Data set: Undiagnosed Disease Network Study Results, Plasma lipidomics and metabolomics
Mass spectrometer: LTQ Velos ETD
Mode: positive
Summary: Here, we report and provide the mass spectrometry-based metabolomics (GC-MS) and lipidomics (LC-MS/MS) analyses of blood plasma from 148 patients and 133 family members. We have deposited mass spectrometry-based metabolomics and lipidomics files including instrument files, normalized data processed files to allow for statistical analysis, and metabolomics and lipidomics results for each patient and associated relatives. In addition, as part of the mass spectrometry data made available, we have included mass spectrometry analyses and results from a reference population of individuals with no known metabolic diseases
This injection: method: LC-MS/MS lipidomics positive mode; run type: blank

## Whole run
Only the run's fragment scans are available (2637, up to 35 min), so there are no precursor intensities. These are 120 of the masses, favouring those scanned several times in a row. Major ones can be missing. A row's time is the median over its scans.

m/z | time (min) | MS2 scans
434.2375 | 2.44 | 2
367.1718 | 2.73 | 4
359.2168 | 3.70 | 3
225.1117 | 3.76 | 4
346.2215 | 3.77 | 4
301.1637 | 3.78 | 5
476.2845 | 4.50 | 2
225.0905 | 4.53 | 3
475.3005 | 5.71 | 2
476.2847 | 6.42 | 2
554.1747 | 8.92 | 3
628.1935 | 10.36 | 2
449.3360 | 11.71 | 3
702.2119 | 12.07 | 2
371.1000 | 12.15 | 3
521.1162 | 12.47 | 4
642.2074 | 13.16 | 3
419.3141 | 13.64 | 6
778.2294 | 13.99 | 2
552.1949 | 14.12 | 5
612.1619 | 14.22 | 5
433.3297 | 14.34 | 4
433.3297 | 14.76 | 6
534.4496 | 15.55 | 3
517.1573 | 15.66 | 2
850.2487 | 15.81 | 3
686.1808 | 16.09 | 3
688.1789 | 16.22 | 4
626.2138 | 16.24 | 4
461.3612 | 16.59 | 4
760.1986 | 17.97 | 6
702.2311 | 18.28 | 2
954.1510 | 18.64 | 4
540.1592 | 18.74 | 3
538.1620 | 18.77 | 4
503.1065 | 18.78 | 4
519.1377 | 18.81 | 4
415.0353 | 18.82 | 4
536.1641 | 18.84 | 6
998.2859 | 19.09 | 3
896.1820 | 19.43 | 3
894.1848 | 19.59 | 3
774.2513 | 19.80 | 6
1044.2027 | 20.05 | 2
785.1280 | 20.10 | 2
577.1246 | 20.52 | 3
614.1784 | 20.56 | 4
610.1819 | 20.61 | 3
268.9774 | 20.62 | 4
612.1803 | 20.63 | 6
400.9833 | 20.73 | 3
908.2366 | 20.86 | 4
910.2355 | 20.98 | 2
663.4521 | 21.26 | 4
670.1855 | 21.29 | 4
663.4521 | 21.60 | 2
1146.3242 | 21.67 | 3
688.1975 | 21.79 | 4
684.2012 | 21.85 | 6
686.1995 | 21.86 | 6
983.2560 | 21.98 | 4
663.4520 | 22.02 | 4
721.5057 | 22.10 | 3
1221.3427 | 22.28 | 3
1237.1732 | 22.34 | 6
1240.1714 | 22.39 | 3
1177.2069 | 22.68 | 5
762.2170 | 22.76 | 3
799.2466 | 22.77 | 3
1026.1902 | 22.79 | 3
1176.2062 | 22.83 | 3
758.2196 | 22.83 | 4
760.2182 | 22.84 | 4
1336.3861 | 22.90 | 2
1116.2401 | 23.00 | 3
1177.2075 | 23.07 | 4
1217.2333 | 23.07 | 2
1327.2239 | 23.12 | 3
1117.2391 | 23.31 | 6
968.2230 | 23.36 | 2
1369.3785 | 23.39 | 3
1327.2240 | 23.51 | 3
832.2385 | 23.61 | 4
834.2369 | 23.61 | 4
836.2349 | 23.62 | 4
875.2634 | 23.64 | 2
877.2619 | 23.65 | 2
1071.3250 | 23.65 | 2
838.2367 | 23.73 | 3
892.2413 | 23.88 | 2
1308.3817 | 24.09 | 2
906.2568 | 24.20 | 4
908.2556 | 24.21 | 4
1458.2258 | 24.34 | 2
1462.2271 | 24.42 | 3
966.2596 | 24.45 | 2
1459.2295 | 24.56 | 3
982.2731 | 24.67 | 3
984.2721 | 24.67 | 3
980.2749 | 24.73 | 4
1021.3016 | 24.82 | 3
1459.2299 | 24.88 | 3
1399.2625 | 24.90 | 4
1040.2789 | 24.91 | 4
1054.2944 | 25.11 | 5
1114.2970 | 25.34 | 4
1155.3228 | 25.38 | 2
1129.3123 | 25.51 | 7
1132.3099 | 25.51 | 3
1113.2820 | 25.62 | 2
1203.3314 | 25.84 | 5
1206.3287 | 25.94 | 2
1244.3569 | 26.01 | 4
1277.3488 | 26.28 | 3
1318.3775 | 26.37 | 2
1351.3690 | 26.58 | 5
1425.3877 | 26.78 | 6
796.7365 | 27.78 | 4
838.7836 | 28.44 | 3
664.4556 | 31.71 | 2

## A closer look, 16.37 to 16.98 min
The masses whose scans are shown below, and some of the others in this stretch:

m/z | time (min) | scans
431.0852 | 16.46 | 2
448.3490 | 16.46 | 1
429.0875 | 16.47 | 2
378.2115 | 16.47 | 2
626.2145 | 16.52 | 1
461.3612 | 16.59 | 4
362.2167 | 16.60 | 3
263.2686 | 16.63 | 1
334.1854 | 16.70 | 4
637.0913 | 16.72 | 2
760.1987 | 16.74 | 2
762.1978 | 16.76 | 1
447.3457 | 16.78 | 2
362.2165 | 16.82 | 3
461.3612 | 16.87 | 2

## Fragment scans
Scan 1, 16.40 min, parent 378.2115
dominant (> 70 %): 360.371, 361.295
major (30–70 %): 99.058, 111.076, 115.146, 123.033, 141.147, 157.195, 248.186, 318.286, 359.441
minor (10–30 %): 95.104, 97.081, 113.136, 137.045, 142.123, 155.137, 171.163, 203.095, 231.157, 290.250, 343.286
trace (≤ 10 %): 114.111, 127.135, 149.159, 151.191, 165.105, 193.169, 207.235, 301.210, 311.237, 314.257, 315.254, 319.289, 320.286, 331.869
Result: Tentative composition C17H32NO8+. This scan alone may not settle the call. Some main peaks are unassigned, so the spectrum may be mixed.

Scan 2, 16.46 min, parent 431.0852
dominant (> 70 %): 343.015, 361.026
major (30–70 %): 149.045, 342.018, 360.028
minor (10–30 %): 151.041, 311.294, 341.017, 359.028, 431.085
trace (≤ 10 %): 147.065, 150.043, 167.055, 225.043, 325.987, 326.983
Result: Reads as metal adduct ion. (p = 0.54)

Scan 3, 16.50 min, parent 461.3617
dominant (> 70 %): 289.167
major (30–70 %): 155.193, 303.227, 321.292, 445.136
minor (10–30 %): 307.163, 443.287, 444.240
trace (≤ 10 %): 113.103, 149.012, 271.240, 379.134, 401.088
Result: Tentative composition C29H49O4+. This scan alone may not settle the call. Some main peaks are unassigned, so the spectrum may be mixed.

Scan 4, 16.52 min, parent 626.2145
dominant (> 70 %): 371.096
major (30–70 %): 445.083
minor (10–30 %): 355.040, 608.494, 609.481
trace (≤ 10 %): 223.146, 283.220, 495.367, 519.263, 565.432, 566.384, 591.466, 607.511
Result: Reads as siloxane background ion. This scan alone may not settle the call. (p = 0.93)

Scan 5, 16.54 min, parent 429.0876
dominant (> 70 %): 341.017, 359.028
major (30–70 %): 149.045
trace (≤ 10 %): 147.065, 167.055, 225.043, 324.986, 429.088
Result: Reads as siloxane background ion. (p = 0.95)

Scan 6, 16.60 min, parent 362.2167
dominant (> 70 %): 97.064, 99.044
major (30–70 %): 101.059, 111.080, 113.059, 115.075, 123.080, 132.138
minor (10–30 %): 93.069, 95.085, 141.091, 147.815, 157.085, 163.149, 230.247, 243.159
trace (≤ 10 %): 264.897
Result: Ion formula C17H32NO7+; adduct and structure open. (p = 0.97).
Fragment ions:
- 243.159: C13H23O4+
- 230.247: C14H32NO+
- 163.149: C12H19+
- 157.085: C8H13O3+
- 141.091: C8H13O2+
- 123.080: C8H11O+
- 115.075: C6H11O2+
- 113.059: C6H9O2+
- 111.080: C7H11O+
- 101.059: C5H9O2+
- 99.044: C5H7O2+
- 97.064: C6H9O+
- 95.085: C7H11+
- 93.069: C7H9+

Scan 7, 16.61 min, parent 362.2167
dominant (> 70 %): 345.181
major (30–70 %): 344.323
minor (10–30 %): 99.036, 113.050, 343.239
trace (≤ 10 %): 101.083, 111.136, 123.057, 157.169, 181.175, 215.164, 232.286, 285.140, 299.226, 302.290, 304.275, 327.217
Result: Ion formula C17H32NO7+; adduct and structure open. This scan alone may not settle the call.

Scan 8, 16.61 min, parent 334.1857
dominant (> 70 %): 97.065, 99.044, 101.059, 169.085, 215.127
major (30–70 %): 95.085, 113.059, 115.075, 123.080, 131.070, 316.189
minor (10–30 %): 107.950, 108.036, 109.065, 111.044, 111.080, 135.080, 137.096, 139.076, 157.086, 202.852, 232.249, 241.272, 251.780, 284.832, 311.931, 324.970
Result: Tentative composition C15H28NO7+. The call may need more than this one scan. (p = 0.77).
Fragment ions:
- 215.127: C11H19O4+
- 169.085: C9H13O3+
- 157.086: C8H13O3+
- 139.076: C8H11O2+
- 137.096: C9H13O+
- 135.080: C9H11O+
- 131.070: C6H11O3+
- 123.080: C8H11O+
- 115.075: C6H11O2+
- 113.059: C6H9O2+
- 111.080: C7H11O+
- 111.044: C6H7O2+
- 109.065: C7H9O+
- 101.059: C5H9O2+
- 99.044: C5H7O2+
- 97.065: C6H9O+
- 95.085: C7H11+

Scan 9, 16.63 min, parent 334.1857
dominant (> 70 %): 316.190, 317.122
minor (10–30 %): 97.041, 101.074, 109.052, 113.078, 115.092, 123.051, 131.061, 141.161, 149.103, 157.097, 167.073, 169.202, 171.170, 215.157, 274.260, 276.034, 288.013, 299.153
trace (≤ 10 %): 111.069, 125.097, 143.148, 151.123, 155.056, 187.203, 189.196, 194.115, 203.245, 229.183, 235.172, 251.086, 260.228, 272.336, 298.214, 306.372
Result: Low-mass fragments fit 157.097 C7H13N2O2+, 151.123 C9H15N2+. Formula: undetermined. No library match.

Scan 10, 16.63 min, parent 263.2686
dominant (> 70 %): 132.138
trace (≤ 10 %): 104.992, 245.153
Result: Tentative composition C14H35N2O2+. (p = 0.74).
Fragment ions:
- 132.138: C7H18NO+

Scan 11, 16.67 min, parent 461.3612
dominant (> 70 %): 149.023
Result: Tentative composition C29H49O4+. (p = 0.74). Class: Benzene and substituted derivatives.
Fragment ions:
- 149.023: C8H5O3+

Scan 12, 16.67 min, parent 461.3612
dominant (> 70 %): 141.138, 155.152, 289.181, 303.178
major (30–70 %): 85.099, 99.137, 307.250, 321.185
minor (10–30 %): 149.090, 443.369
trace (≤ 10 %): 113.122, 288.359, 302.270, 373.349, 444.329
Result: Tentative composition C29H49O4+. This scan alone may not settle the call. Some main peaks are unassigned, so the spectrum may be mixed.

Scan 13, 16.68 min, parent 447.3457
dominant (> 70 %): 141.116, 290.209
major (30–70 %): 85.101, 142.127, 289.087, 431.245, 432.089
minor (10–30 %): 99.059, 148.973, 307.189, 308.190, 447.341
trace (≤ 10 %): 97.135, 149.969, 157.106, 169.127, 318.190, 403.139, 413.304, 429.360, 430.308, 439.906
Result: Tentative composition C28H47O4+. Some main peaks are unassigned, so the spectrum may be mixed.

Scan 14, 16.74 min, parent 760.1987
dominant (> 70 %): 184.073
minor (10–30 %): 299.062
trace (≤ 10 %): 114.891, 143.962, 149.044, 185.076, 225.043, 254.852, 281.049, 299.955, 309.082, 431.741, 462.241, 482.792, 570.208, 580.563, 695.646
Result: Reads as siloxane background ion. This scan alone may not settle the call. (p = 0.93)

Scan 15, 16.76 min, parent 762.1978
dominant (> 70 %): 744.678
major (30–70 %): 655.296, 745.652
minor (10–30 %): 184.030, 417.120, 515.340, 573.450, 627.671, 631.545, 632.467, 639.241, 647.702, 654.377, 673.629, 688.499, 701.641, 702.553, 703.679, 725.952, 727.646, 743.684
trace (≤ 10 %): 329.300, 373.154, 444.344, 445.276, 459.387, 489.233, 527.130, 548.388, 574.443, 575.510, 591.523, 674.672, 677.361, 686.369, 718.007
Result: Reads as siloxane background ion. This scan alone may not settle the call. (p = 0.93)

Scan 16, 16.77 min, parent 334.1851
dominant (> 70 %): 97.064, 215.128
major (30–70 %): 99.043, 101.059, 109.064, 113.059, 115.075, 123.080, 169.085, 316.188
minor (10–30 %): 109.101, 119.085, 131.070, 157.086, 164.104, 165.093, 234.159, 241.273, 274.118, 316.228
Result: Tentative composition C15H28NO7+. The call may need more than this one scan. (p = 0.82).
Fragment ions:
- 215.128: C11H19O4+
- 169.085: C9H13O3+
- 157.086: C8H13O3+
- 131.070: C6H11O3+
- 123.080: C8H11O+
- 119.085: C9H11+
- 115.075: C6H11O2+
- 113.059: C6H9O2+
- 109.101: C8H13+
- 109.064: C7H9O+
- 101.059: C5H9O2+
- 99.043: C5H7O2+
- 97.064: C6H9O+

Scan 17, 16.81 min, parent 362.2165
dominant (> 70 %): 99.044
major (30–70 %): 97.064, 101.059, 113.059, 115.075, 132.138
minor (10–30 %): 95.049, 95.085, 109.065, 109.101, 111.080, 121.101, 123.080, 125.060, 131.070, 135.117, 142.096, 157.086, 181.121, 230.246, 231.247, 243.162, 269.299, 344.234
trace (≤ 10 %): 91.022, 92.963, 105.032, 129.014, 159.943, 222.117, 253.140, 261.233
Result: Ion formula C17H32NO7+; adduct and structure open. (p = 0.97).
Fragment ions:
- 243.162: C16H21NO+•
- 157.086: C8H13O3+
- 135.117: C10H15+
- 131.070: C6H11O3+
- 125.060: C7H9O2+
- 123.080: C8H11O+
- 121.101: C9H13+
- 115.075: C6H11O2+
- 113.059: C6H9O2+
- 111.080: C7H11O+
- 109.101: C8H13+
- 109.065: C7H9O+
- 101.059: C5H9O2+
- 99.044: C5H7O2+
- 97.064: C6H9O+
- 95.085: C7H11+
- 95.049: C6H7O+

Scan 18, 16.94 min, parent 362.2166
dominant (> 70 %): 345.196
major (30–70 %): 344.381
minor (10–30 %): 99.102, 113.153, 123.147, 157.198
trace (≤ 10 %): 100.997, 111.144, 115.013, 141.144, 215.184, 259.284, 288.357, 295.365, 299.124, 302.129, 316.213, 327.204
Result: Tentative composition C17H32NO7+. This scan alone may not settle the call. Some main peaks are unassigned, so the spectrum may be mixed.

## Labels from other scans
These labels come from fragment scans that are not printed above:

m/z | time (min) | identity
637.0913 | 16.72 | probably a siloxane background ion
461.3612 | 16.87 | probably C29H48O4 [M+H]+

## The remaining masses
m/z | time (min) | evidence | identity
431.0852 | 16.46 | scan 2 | probably a metal adduct ion
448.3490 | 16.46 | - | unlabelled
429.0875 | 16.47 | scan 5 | probably a siloxane background ion
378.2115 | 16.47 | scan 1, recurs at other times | tentatively C17H32NO8+ (the spectrum may be mixed) (perhaps background, or a peak's tail)
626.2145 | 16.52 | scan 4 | probably a siloxane background ion
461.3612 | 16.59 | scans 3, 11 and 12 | tentatively C29H49O4+ (the spectrum may be mixed)
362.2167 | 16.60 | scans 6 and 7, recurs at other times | C17H32NO7+ (perhaps background, or a peak's tail)
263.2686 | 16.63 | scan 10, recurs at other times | tentatively C14H35N2O2+ (perhaps background, or a peak's tail)
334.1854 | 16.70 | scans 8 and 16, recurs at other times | tentatively C15H28NO7+ (perhaps background, or a peak's tail)
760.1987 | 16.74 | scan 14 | probably a siloxane background ion
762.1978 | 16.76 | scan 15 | probably a siloxane background ion
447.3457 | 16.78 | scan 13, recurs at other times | tentatively C28H47O4+ (the spectrum may be mixed) (perhaps background, or a peak's tail)
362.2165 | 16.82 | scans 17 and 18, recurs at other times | C17H32NO7+ (perhaps background, or a peak's tail)